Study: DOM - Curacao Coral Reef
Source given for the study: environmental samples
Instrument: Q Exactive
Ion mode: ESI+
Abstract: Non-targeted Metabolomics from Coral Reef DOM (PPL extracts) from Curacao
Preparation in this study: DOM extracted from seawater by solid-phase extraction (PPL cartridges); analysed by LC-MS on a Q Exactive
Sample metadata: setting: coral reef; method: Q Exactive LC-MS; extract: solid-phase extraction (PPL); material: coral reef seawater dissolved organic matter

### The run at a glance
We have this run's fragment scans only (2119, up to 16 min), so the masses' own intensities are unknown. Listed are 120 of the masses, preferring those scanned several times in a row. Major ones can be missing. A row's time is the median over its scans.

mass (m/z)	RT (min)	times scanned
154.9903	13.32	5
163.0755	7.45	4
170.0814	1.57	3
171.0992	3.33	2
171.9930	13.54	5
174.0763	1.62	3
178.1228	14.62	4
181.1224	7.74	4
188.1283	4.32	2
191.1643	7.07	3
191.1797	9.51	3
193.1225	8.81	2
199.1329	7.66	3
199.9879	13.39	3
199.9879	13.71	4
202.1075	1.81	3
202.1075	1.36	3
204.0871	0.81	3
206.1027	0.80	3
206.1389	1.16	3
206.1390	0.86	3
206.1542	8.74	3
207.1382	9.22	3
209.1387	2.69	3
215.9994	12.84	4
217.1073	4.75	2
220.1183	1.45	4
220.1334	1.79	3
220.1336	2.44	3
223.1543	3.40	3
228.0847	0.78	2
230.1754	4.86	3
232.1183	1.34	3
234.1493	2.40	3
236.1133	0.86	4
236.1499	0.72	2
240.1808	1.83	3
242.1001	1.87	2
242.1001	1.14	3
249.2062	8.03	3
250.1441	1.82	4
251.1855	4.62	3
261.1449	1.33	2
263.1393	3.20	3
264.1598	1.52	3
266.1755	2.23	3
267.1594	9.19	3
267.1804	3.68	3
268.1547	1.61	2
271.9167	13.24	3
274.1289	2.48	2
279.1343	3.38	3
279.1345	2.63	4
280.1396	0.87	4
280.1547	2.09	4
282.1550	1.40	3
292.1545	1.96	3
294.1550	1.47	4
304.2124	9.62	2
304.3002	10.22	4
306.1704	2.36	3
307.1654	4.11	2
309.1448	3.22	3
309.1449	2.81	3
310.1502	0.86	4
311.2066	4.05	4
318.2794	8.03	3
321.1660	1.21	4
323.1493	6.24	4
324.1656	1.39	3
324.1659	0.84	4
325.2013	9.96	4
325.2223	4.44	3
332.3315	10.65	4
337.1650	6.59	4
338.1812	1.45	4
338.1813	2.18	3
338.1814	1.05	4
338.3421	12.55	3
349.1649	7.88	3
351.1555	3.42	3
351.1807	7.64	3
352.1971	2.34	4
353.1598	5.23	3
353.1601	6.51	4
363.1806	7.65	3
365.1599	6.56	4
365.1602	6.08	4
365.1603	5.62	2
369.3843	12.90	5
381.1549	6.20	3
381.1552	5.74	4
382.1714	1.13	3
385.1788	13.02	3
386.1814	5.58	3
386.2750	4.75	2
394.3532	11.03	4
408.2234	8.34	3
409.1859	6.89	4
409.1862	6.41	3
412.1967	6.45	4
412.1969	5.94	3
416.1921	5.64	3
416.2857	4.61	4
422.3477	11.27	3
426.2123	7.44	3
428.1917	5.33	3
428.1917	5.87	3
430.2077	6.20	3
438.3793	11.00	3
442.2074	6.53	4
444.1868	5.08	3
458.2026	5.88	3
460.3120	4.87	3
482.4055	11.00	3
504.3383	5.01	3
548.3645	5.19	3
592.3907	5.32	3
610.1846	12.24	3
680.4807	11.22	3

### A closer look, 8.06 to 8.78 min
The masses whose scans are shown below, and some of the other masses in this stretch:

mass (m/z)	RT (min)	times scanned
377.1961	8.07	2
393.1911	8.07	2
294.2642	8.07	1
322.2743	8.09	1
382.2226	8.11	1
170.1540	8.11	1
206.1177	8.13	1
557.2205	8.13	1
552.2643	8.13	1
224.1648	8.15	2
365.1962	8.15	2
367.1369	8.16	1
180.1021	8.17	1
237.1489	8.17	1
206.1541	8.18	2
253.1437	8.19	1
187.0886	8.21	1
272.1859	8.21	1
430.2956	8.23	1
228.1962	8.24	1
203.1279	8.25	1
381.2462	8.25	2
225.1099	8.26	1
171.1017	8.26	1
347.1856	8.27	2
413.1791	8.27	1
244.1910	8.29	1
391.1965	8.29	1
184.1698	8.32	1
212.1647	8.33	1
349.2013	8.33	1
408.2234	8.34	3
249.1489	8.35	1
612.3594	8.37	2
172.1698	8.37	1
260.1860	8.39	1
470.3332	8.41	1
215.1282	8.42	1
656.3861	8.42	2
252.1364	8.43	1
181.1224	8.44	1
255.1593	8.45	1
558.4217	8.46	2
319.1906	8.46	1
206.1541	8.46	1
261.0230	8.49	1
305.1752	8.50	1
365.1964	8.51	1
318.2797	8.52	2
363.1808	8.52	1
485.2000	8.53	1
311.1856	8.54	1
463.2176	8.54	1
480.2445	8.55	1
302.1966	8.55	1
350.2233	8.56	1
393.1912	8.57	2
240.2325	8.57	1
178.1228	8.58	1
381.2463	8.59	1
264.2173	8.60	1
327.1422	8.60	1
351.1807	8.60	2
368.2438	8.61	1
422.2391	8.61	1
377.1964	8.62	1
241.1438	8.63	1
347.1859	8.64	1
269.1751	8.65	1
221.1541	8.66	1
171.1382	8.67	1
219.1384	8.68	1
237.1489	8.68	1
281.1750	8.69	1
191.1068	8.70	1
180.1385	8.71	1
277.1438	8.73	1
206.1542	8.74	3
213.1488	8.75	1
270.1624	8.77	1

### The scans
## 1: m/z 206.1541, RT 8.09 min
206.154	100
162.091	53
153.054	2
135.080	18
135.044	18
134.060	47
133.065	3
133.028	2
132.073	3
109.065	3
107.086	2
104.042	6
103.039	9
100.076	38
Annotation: C13H20NO+; most likely C13H19NO as [M+H]+. No structure assigned. Confidence 0.71.
Assigned peaks:
- 206.154: C13H20NO+ precursor
- 162.091: C10H12NO+ (C3H8 lost)
- 135.080: C9H11O+ (C4H9N lost)
- 134.060: C8H8NO+ (C5H12 lost)
- 133.065: C9H9O+ (C4H11N lost)
- 109.065: C7H9O+ (C6H11N lost)
- 107.086: C8H11+ (C5H9NO lost)
- 100.076: C5H10NO+

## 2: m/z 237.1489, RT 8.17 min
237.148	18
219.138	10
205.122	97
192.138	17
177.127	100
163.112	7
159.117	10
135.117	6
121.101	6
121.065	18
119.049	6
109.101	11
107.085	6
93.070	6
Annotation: The ion is C14H21O3+. Confidence 1.00.
Assigned peaks:
- 237.148: C14H21O3+ precursor
- 219.138: C14H19O2+ (H2O lost)
- 205.122: C13H17O2+ (CH4O lost)
- 177.127: C12H17O+ (C2H4O2 lost)
- 163.112: C11H15O+ (C3H6O2 lost)
- 159.117: C12H15+ (C2H6O3 lost)
- 135.117: C10H15+
- 121.101: C9H13+
- 121.065: C8H9O+
- 119.049: C8H7O+
- 109.101: C8H13+
- 107.085: C8H11+
- 93.070: C7H9+

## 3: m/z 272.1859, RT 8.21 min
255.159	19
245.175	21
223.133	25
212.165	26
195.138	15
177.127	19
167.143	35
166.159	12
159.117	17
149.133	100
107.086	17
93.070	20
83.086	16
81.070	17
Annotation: Tentative composition C14H26NO4+. Confidence 0.84.
Assigned peaks:
- 255.159: C14H23O4+ (NH3 lost)
- 245.175: C13H25O4+ (HCN lost)
- 223.133: C13H19O3+
- 212.165: C12H22NO2+ (C2H4O2 lost)
- 195.138: C12H19O2+ (C2H7NO2 lost)
- 177.127: C12H17O+
- 167.143: C11H19O+
- 166.159: C11H20N+
- 159.117: C12H15+
- 149.133: C11H17+
- 107.086: C8H11+
- 93.070: C7H9+
- 83.086: C6H11+
- 81.070: C6H9+

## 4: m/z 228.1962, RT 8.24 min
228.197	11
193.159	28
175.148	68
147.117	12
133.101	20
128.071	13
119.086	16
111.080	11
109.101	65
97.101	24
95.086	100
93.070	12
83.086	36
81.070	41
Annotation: The ion is C13H26NO2+. Confidence 1.00. Class: Fatty Acyls.
Assigned peaks:
- 228.197: C13H26NO2+ precursor
- 193.159: C13H21O+ (H2O + NH3 lost)
- 175.148: C13H19+ (2 H2O + NH3 lost)
- 147.117: C11H15+
- 133.101: C10H13+
- 128.071: C6H10NO2+
- 119.086: C9H11+
- 111.080: C7H11O+
- 109.101: C8H13+
- 97.101: C7H13+
- 95.086: C7H11+
- 93.070: C7H9+
- 83.086: C6H11+
- 81.070: C6H9+

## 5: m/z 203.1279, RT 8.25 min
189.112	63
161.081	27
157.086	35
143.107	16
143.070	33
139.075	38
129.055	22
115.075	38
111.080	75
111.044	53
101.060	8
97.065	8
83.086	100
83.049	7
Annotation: C10H19O4+; most likely C10H18O4 as [M+H]+. No structure assigned. Confidence 0.78.
Assigned peaks:
- 189.112: C9H17O4+ (CH2 lost)
- 161.081: C7H13O4+ (C3H6 lost)
- 157.086: C8H13O3+ (C2H6O lost)
- 143.107: C8H15O2+ (C2H4O2 lost)
- 143.070: C7H11O3+ (C3H8O lost)
- 139.075: C8H11O2+
- 129.055: C6H9O3+ (C4H10O lost)
- 115.075: C6H11O2+ (C4H8O2 lost)
- 111.080: C7H11O+ (C3H8O3 lost)
- 111.044: C6H7O2+
- 101.060: C5H9O2+
- 97.065: C6H9O+
- 83.086: C6H11+
- 83.049: C5H7O+

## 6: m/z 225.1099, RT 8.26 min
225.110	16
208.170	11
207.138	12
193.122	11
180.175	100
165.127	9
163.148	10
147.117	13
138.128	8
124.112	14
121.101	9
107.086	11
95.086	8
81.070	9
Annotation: Comes out with scan 5, and the two masses fit one molecule, C10H18O4, as [M+H]+ there and [M+Na]+ here. The ion is then C10H18NaO4+.

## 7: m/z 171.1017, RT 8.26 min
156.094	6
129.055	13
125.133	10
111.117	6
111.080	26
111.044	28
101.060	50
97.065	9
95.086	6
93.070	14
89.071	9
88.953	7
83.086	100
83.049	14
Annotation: The ion is C9H15O3+. Confidence 1.00.
Assigned peaks:
- 129.055: C6H9O3+ (C3H6 lost)
- 111.080: C7H11O+ (C2H4O2 lost)
- 111.044: C6H7O2+ (C3H8O lost)
- 101.060: C5H9O2+ (C4H6O lost)
- 97.065: C6H9O+ (C3H6O2 lost)
- 95.086: C7H11+ (C2H4O3 lost)
- 93.070: C7H9+ (C2H6O3 lost)
- 83.086: C6H11+ (C3H4O3 lost)
- 83.049: C5H7O+ (C4H8O2 lost)

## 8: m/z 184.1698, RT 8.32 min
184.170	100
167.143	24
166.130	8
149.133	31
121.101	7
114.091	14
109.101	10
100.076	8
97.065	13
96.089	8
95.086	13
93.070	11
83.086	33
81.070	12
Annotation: The ion is C11H22NO+. Confidence 1.00.
Assigned peaks:
- 184.170: C11H22NO+ precursor
- 167.143: C11H19O+ (NH3 lost)
- 149.133: C11H17+ (H2O + NH3 lost)
- 121.101: C9H13+
- 114.091: C6H12NO+ (C5H10 lost)
- 109.101: C8H13+ (C3H9NO lost)
- 100.076: C5H10NO+ (C6H12 lost)
- 97.065: C6H9O+ (C5H13N lost)
- 95.086: C7H11+ (C4H11NO lost)
- 93.070: C7H9+
- 83.086: C6H11+
- 81.070: C6H9+

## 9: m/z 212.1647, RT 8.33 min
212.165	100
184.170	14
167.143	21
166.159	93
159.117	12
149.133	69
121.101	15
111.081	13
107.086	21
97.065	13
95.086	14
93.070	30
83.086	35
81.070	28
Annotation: The ion is C12H22NO2+. Confidence 1.00.
Assigned peaks:
- 212.165: C12H22NO2+ precursor
- 184.170: C11H22NO+ (CO lost)
- 167.143: C11H19O+ (CH3NO lost)
- 166.159: C11H20N+ (CH2O2 lost)
- 159.117: C12H15+ (2 H2O + NH3 lost)
- 149.133: C11H17+ (CH5NO2 lost)
- 121.101: C9H13+ (C3H9NO2 lost)
- 111.081: C7H11O+
- 107.086: C8H11+
- 97.065: C6H9O+
- 95.086: C7H11+
- 93.070: C7H9+
- 83.086: C6H11+
- 81.070: C6H9+

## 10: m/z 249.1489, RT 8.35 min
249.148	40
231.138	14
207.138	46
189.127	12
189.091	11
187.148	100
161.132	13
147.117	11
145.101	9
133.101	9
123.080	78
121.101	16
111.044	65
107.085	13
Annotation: The ion is C15H21O3+. Confidence 1.00.
Assigned peaks:
- 249.148: C15H21O3+ precursor
- 231.138: C15H19O2+ (H2O lost)
- 207.138: C13H19O2+ (C2H2O lost)
- 189.127: C13H17O+ (C2H4O2 lost)
- 189.091: C12H13O2+ (C3H8O lost)
- 187.148: C14H19+ (CH2O3 lost)
- 161.132: C12H17+ (C3H4O3 lost)
- 147.117: C11H15+
- 145.101: C11H13+
- 133.101: C10H13+
- 123.080: C8H11O+
- 121.101: C9H13+
- 111.044: C6H7O2+
- 107.085: C8H11+

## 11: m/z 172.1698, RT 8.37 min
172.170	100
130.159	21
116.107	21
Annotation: C10H22NO+; most likely C10H21NO as [M+H]+. No structure assigned. Confidence 0.99. Class: Carboxylic acids and derivatives.
Assigned peaks:
- 172.170: C10H22NO+ precursor
- 130.159: C8H20N+ (C2H2O lost)
- 116.107: C6H14NO+ (C4H8 lost)
Candidates for C10H21NO [M+H]+, with the chance of each:
- N,N-Dibutylacetamide, CCCCN(CCCC)C(C)=O, p=39%
- other, p=61%

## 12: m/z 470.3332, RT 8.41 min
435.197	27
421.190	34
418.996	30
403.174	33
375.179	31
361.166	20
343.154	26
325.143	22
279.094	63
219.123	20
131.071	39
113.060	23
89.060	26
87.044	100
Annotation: By mass alone: 131.071 C6H11O3+, 113.060 C6H9O2+, 89.060 C4H9O2+, 87.044 C4H7O2+. Commonly read as 89.060 (polyethylene glycol unit), though other structures fit.

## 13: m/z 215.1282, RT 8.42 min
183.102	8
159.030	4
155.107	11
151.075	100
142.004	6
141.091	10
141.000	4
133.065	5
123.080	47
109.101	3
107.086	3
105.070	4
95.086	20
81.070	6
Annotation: C11H19O4+; most likely C11H18O4 as [M+H]+. No structure assigned. Confidence 0.93.
Assigned peaks:
- 183.102: C10H15O3+ (CH4O lost)
- 155.107: C9H15O2+ (C2H4O2 lost)
- 151.075: C9H11O2+
- 141.091: C8H13O2+ (C3H6O2 lost)
- 133.065: C9H9O+
- 123.080: C8H11O+ (C3H8O3 lost)
- 95.086: C7H11+
- 81.070: C6H9+
Candidates for C11H18O4 [M+H]+, with the chance of each:
- COC(=O)CCC=CCCCC(=O)OC (in silico), p=11%
- dimethyl 2-(4-methylpent-4-enyl)propanedioate, C=C(C)CCCC(C(=O)OC)C(=O)OC, p=9%
- dimethyl (Z)-3-methyloct-2-enedioate, COC(=O)C=C(C)CCCCC(=O)OC, p=4%
- other, p=76%

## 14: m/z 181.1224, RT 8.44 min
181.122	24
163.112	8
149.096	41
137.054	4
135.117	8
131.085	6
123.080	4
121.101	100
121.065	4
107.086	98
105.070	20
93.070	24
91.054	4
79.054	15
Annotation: The ion is C11H17O2+. Confidence 1.00.
Assigned peaks:
- 181.122: C11H17O2+ precursor
- 163.112: C11H15O+ (H2O lost)
- 149.096: C10H13O+ (CH4O lost)
- 135.117: C10H15+ (CH2O2 lost)
- 131.085: C10H11+
- 123.080: C8H11O+ (C3H6O lost)
- 121.101: C9H13+ (C2H4O2 lost)
- 107.086: C8H11+ (C3H6O2 lost)
- 105.070: C8H9+ (C3H8O2 lost)
- 93.070: C7H9+ (C4H8O2 lost)
- 79.054: C6H7+

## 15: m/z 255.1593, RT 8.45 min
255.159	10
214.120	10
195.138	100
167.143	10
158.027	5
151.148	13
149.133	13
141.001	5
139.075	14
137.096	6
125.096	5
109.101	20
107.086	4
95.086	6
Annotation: The ion is C14H23O4+. Confidence 0.99.
Assigned peaks:
- 255.159: C14H23O4+ precursor
- 195.138: C12H19O2+ (C2H4O2 lost)
- 167.143: C11H19O+ (C3H4O3 lost)
- 151.148: C11H19+
- 149.133: C11H17+
- 139.075: C8H11O2+
- 137.096: C9H13O+
- 125.096: C8H13O+
- 109.101: C8H13+
- 107.086: C8H11+
- 95.086: C7H11+

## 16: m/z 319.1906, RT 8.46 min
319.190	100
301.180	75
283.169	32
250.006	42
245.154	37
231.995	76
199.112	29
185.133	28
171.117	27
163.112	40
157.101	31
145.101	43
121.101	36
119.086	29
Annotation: The ion is C19H27O4+. Confidence 0.91.
Assigned peaks:
- 319.190: C19H27O4+ precursor
- 301.180: C19H25O3+ (H2O lost)
- 283.169: C19H23O2+ (2 H2O lost)
- 245.154: C16H21O2+ (C3H6O2 lost)
- 199.112: C14H15O+
- 185.133: C14H17+
- 171.117: C13H15+
- 163.112: C11H15O+
- 157.101: C12H13+
- 145.101: C11H13+
- 121.101: C9H13+
- 119.086: C9H11+

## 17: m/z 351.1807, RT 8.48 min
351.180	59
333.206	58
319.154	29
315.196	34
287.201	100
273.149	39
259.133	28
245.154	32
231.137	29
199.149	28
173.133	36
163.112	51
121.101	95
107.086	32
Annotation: C19H27O6+; most likely C19H26O6 as [M+H]+. No structure assigned. Confidence 0.81.
Assigned peaks:
- 351.180: C19H27O6+ precursor
- 319.154: C18H23O5+ (CH4O lost)
- 273.149: C17H21O3+ (C2H6O3 lost)
- 259.133: C16H19O3+ (C3H8O3 lost)
- 245.154: C16H21O2+
- 231.137: C15H19O2+
- 199.149: C15H19+
- 173.133: C13H17+
- 163.112: C11H15O+
- 121.101: C9H13+
- 107.086: C8H11+

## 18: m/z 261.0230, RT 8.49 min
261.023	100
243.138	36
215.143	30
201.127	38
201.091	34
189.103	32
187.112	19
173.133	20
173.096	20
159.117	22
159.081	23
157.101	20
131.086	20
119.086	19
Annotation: Tentative composition C8H14NaO4S2+. This ion alone may not settle the call. Some main peaks are unassigned, so the spectrum may be mixed.

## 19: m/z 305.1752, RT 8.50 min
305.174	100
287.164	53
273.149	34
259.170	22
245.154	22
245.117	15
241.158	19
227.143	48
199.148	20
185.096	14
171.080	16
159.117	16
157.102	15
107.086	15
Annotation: The ion is C18H25O4+. Confidence 1.00.
Assigned peaks:
- 305.174: C18H25O4+ precursor
- 287.164: C18H23O3+ (H2O lost)
- 273.149: C17H21O3+ (CH4O lost)
- 259.170: C17H23O2+ (CH2O2 lost)
- 245.154: C16H21O2+ (C2H4O2 lost)
- 245.117: C15H17O3+ (C3H8O lost)
- 241.158: C17H21O+ (CH2O2 + H2O lost)
- 227.143: C16H19O+ (C2H6O3 lost)
- 199.148: C15H19+
- 185.096: C13H13O+
- 171.080: C12H11O+
- 159.117: C12H15+
- 157.102: C12H13+
- 107.086: C8H11+

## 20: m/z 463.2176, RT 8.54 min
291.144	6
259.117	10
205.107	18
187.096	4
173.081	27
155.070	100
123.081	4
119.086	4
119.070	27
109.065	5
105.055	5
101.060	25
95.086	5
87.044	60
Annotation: C21H35O11+; most likely C21H34O11 as [M+H]+. No structure assigned. Confidence 0.93. Class: Carboxylic acids and derivatives.
Assigned peaks:
- 291.144: C13H23O7+
- 259.117: C12H19O6+
- 205.107: C9H17O5+
- 187.096: C9H15O4+
- 173.081: C8H13O4+
- 155.070: C8H11O3+
- 119.086: C9H11+
- 119.070: C5H11O3+
- 109.065: C7H9O+
- 105.055: C4H9O3+
- 101.060: C5H9O2+
- 95.086: C7H11+
- 87.044: C4H7O2+

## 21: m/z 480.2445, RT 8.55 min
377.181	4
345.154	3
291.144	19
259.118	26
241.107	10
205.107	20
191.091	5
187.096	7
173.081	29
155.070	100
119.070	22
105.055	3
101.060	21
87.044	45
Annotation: Appears at about the same time as scan 20, and the two masses fit one molecule, C21H34O11, as [M+H]+ there and [M+NH4]+ here. So this ion is probably C21H38NO11+.
Assigned peaks:
- 377.181: C17H29O9+
- 291.144: C13H23O7+
- 259.118: C12H19O6+
- 241.107: C12H17O5+
- 205.107: C9H17O5+
- 191.091: C8H15O5+
- 187.096: C9H15O4+
- 173.081: C8H13O4+
- 155.070: C8H11O3+
- 119.070: C5H11O3+
- 101.060: C5H9O2+
- 87.044: C4H7O2+
Candidates for C21H34O11 [M+NH4]+, with the chance of each:
- COC(=O)CC(C)OC(=O)CC(C)OC(=O)CC(C)OC(=O)CC(C)OC(=O)CC(C)O (in silico), p=18%
- other, p=82%

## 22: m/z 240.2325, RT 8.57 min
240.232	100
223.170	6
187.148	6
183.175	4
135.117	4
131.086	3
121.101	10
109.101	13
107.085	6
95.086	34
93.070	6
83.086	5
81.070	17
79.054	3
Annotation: The ion is C15H30NO+. Confidence 0.99.
Assigned peaks:
- 240.232: C15H30NO+ precursor
- 183.175: C12H23O+ (C3H7N lost)
- 121.101: C9H13+
- 109.101: C8H13+
- 107.085: C8H11+
- 95.086: C7H11+
- 93.070: C7H9+
- 83.086: C6H11+
- 81.070: C6H9+
- 79.054: C6H7+

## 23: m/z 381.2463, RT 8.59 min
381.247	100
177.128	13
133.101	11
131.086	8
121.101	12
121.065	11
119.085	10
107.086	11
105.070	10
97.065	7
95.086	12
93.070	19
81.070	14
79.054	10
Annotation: Tentative formulas, best first: C22H37O3S+, score 0.57. If C22H37O3S+: fragments: 177.128 C12H17O+, 133.101 C10H13+, 131.086 C10H11+, 121.101 C9H13+, 121.065 C8H9O+, 119.085 C9H11+, 107.086 C8H11+, 105.070 C8H9+, 97.065 C6H9O+, 95.086 C7H11+, 93.070 C7H9+, 81.070 C6H9+, 79.054 C6H7+.

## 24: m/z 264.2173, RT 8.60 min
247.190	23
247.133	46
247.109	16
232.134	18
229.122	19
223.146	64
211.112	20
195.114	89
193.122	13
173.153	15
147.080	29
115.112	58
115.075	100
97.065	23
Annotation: Tentative composition C13H30NO4+.

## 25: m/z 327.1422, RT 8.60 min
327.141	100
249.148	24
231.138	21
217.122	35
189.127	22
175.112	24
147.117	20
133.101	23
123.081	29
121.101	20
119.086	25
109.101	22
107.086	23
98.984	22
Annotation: C14H24NaO7+; most likely C14H24O7 as [M+Na]+. No structure assigned. Confidence 0.90. Class: Carboxylic acids and derivatives. This ion alone may not settle the call.
Assigned peaks:
- 327.141: C14H24NaO7+ precursor
- 189.127: C13H17O+
- 175.112: C12H15O+
- 147.117: C11H15+
- 133.101: C10H13+
- 123.081: C8H11O+
- 121.101: C9H13+
- 119.086: C9H11+
- 109.101: C8H13+
- 107.086: C8H11+

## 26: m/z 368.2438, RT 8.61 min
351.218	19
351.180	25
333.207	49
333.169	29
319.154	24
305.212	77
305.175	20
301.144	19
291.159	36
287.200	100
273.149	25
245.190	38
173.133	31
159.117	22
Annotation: C20H34NO5+; most likely C20H30O5 as [M+NH4]+. No structure assigned. Confidence 0.99.
Assigned peaks:
- 351.218: C20H31O5+ (NH3 lost)
- 333.207: C20H29O4+ (H2O + NH3 lost)
- 305.212: C19H29O3+ (CH5NO2 lost)
- 305.175: C18H25O4+
- 291.159: C17H23O4+
- 287.200: C19H27O2+
- 273.149: C17H21O3+
- 245.190: C17H25O+
- 173.133: C13H17+
- 159.117: C12H15+

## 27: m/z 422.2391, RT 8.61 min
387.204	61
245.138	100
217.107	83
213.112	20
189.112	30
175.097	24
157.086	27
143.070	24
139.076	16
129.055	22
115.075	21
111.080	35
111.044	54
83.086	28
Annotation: C19H36NO9+; most likely C19H32O9 as [M+NH4]+. No structure assigned. Confidence 0.99.
Assigned peaks:
- 245.138: C12H21O5+
- 217.107: C10H17O5+
- 213.112: C11H17O4+
- 189.112: C9H17O4+
- 175.097: C8H15O4+
- 157.086: C8H13O3+
- 143.070: C7H11O3+
- 139.076: C8H11O2+
- 129.055: C6H9O3+
- 115.075: C6H11O2+
- 111.080: C7H11O+
- 111.044: C6H7O2+
- 83.086: C6H11+

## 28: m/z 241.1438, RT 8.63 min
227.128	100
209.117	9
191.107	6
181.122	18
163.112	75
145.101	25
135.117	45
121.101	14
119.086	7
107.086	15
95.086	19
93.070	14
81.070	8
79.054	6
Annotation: C13H21O4+; most likely C13H20O4 as [M+H]+. No structure assigned. Confidence 0.99.
Assigned peaks:
- 227.128: C12H19O4+ (CH2 lost)
- 209.117: C12H17O3+ (CH4O lost)
- 191.107: C12H15O2+
- 181.122: C11H17O2+ (C2H4O2 lost)
- 163.112: C11H15O+ (C2H6O3 lost)
- 145.101: C11H13+
- 135.117: C10H15+
- 121.101: C9H13+
- 119.086: C9H11+
- 107.086: C8H11+
- 95.086: C7H11+
- 93.070: C7H9+
- 81.070: C6H9+
- 79.054: C6H7+

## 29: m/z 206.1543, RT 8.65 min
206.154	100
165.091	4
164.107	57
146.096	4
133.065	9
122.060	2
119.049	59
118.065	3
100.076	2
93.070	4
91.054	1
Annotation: C13H20NO+; most likely C13H19NO as [M+H]+. No structure assigned. Confidence 0.94. Class: Benzene and substituted derivatives.
Assigned peaks:
- 206.154: C13H20NO+ precursor
- 164.107: C10H14NO+ (C3H6 lost)
- 146.096: C10H12N+ (C3H8O lost)
- 133.065: C9H9O+ (C4H11N lost)
- 122.060: C7H8NO+ (C6H12 lost)
- 119.049: C8H7O+ (C5H13N lost)
- 118.065: C8H8N+ (C5H12O lost)
- 93.070: C7H9+

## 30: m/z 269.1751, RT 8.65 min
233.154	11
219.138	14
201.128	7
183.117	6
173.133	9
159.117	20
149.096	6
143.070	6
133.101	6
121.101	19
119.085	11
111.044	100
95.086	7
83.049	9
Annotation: C15H25O4+; most likely C15H24O4 as [M+H]+. No structure assigned. Confidence 0.75.
Assigned peaks:
- 233.154: C15H21O2+ (2 H2O lost)
- 219.138: C14H19O2+
- 201.128: C14H17O+
- 183.117: C14H15+
- 173.133: C13H17+
- 159.117: C12H15+
- 149.096: C10H13O+
- 143.070: C7H11O3+
- 133.101: C10H13+
- 121.101: C9H13+
- 119.085: C9H11+
- 111.044: C6H7O2+
- 95.086: C7H11+
- 83.049: C5H7O+

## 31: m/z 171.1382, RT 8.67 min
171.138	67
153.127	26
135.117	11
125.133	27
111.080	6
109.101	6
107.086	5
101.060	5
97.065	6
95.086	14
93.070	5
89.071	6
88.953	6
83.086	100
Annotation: C10H19O2+; most likely C10H18O2 as [M+H]+. No structure assigned. Confidence 0.97. Class: Lactones.
Assigned peaks:
- 171.138: C10H19O2+ precursor
- 153.127: C10H17O+ (H2O lost)
- 135.117: C10H15+ (2 H2O lost)
- 125.133: C9H17+ (CH2O2 lost)
- 111.080: C7H11O+ (C3H8O lost)
- 109.101: C8H13+ (C2H6O2 lost)
- 107.086: C8H11+
- 101.060: C5H9O2+ (C5H10 lost)
- 97.065: C6H9O+ (C4H10O lost)
- 95.086: C7H11+ (C3H8O2 lost)
- 93.070: C7H9+
- 83.086: C6H11+ (C4H8O2 lost)

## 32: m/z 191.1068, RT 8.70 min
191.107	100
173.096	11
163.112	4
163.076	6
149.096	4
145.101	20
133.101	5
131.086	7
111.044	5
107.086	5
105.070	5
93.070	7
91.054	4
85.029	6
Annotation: The ion is C12H15O2+. Confidence 1.00.
Assigned peaks:
- 191.107: C12H15O2+ precursor
- 173.096: C12H13O+ (H2O lost)
- 163.112: C11H15O+ (CO lost)
- 163.076: C10H11O2+ (C2H4 lost)
- 149.096: C10H13O+ (C2H2O lost)
- 145.101: C11H13+ (CH2O2 lost)
- 133.101: C10H13+ (C2H2O2 lost)
- 131.086: C10H11+ (C2H4O2 lost)
- 111.044: C6H7O2+ (C6H8 lost)
- 107.086: C8H11+ (C4H4O2 lost)
- 105.070: C8H9+ (C4H6O2 lost)
- 93.070: C7H9+ (C5H6O2 lost)
- 91.054: C7H7+
- 85.029: C4H5O2+

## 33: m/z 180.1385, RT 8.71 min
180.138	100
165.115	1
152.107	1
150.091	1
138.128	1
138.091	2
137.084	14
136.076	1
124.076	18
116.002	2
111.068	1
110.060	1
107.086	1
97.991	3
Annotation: The ion is C11H18NO+. Confidence 1.00.
Assigned peaks:
- 180.138: C11H18NO+ precursor
- 152.107: C9H14NO+ (C2H4 lost)
- 138.091: C8H12NO+ (C3H6 lost)
- 137.084: C8H11NO+•
- 136.076: C8H10NO+ (C3H8 lost)
- 124.076: C7H10NO+ (C4H8 lost)
- 110.060: C6H8NO+ (C5H10 lost)

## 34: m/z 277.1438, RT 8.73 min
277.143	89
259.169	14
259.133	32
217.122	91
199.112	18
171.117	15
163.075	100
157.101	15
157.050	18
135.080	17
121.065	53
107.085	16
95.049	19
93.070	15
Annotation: The ion is C16H21O4+. Confidence 1.00.
Assigned peaks:
- 277.143: C16H21O4+ precursor
- 259.133: C16H19O3+ (H2O lost)
- 217.122: C14H17O2+ (C2H4O2 lost)
- 199.112: C14H15O+ (C2H6O3 lost)
- 171.117: C13H15+
- 163.075: C10H11O2+
- 157.101: C12H13+
- 157.050: C7H9O4+
- 135.080: C9H11O+
- 121.065: C8H9O+
- 107.085: C8H11+
- 95.049: C6H7O+
- 93.070: C7H9+

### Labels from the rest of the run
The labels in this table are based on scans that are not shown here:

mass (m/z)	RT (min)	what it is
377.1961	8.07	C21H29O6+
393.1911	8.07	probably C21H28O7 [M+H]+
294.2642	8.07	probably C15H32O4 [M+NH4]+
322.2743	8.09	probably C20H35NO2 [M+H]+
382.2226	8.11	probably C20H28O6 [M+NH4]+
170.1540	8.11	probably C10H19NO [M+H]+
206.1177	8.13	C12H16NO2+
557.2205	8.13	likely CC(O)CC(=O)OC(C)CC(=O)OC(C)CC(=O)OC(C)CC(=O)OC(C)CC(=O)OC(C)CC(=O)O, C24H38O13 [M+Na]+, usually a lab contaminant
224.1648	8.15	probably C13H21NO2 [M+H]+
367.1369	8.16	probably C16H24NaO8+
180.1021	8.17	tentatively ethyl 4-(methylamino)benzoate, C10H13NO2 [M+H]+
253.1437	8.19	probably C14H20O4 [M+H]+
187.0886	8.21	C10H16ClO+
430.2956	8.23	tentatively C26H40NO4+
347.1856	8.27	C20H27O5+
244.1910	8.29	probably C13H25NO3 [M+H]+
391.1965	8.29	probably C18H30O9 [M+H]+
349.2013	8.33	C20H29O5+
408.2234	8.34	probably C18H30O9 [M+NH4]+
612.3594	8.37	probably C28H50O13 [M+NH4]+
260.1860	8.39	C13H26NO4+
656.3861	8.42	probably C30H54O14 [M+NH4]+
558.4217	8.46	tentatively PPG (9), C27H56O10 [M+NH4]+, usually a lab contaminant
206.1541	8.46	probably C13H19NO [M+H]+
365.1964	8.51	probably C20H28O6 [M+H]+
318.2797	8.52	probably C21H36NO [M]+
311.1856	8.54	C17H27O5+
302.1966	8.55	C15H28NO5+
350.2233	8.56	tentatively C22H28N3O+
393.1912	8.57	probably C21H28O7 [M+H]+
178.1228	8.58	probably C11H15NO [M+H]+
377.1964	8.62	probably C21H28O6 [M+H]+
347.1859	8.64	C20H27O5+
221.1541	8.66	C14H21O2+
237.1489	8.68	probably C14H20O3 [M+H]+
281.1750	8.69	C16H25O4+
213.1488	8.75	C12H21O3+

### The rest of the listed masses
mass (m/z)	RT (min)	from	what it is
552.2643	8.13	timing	probably [M+NH4]+ of the molecule that gives 557.2205 (C24H38O13), usually a lab contaminant
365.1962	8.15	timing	probably [M+H]+ of the molecule that gives 382.2226 (C20H28O6)
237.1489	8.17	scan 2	C14H21O3+
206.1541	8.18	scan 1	probably C13H19NO [M+H]+
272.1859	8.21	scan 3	tentatively C14H26NO4+
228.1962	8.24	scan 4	C13H26NO2+
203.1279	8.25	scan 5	probably C10H18O4 [M+H]+
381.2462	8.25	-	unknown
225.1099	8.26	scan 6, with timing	probably [M+Na]+ of the molecule that gives 203.1279 (C10H18O4)
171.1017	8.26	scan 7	C9H15O3+
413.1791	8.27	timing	probably [M+Na]+ of the molecule that gives 391.1965 (C18H30O9)
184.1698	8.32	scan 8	C11H22NO+
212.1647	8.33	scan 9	C12H22NO2+
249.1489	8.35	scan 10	C15H21O3+
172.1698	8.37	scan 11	probably C10H21NO [M+H]+
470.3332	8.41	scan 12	unknown
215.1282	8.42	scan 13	probably C11H18O4 [M+H]+
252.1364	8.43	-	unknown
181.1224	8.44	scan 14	C11H17O2+
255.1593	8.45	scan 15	C14H23O4+
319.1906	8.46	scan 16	C19H27O4+
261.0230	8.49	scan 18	tentatively C8H14NaO4S2+ (the spectrum may be mixed)
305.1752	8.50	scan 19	C18H25O4+
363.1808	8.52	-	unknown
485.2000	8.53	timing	probably [M+Na]+ of the molecule that gives 463.2176 (C21H34O11)
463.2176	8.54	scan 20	probably C21H34O11 [M+H]+
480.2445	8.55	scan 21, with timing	probably [M+NH4]+ of the molecule that gives 463.2176 (C21H34O11)
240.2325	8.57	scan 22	C15H30NO+
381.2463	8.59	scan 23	unknown
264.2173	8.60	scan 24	tentatively C13H30NO4+
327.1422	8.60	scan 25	probably C14H24O7 [M+Na]+
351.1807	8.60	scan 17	probably C19H26O6 [M+H]+
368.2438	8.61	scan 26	probably C20H30O5 [M+NH4]+
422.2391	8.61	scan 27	probably C19H32O9 [M+NH4]+
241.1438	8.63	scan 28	probably C13H20O4 [M+H]+
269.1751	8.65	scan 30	probably C15H24O4 [M+H]+
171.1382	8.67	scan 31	probably C10H18O2 [M+H]+
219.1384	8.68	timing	probably [M+H-H2O]+ of the molecule that gives 237.1489 (C14H20O3)
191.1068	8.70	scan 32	C12H15O2+
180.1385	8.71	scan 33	C11H18NO+
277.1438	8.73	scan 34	C16H21O4+
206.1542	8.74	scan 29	probably C13H19NO [M+H]+
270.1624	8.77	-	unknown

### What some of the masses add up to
- At 8.11 min, 2 masses probably come from one molecule, C20H28O6: 382.2226 [M+NH4]+ and 365.1962 [M+H]+.
- At 8.13 min, 2 masses probably come from one molecule, likely CC(O)CC(=O)OC(C)CC(=O)OC(C)CC(=O)OC(C)CC(=O)OC(C)CC(=O)OC(C)CC(=O)O (C24H38O13), usually a lab contaminant: 557.2205 [M+Na]+ and 552.2643 [M+NH4]+.
- At 8.25 min, 2 masses probably come from one molecule, C10H18O4: 203.1279 [M+H]+ and 225.1099 [M+Na]+.
- At 8.29 min, 2 masses probably come from one molecule, C18H30O9: 391.1965 [M+H]+ and 413.1791 [M+Na]+.
- At 8.54 min, 3 masses probably come from one molecule, C21H34O11: 463.2176 [M+H]+, 485.2000 [M+Na]+ and 480.2445 [M+NH4]+.
- At 8.68 min, 2 masses probably come from one molecule, C14H20O3: 237.1489 [M+H]+ and 219.1384 [M+H-H2O]+.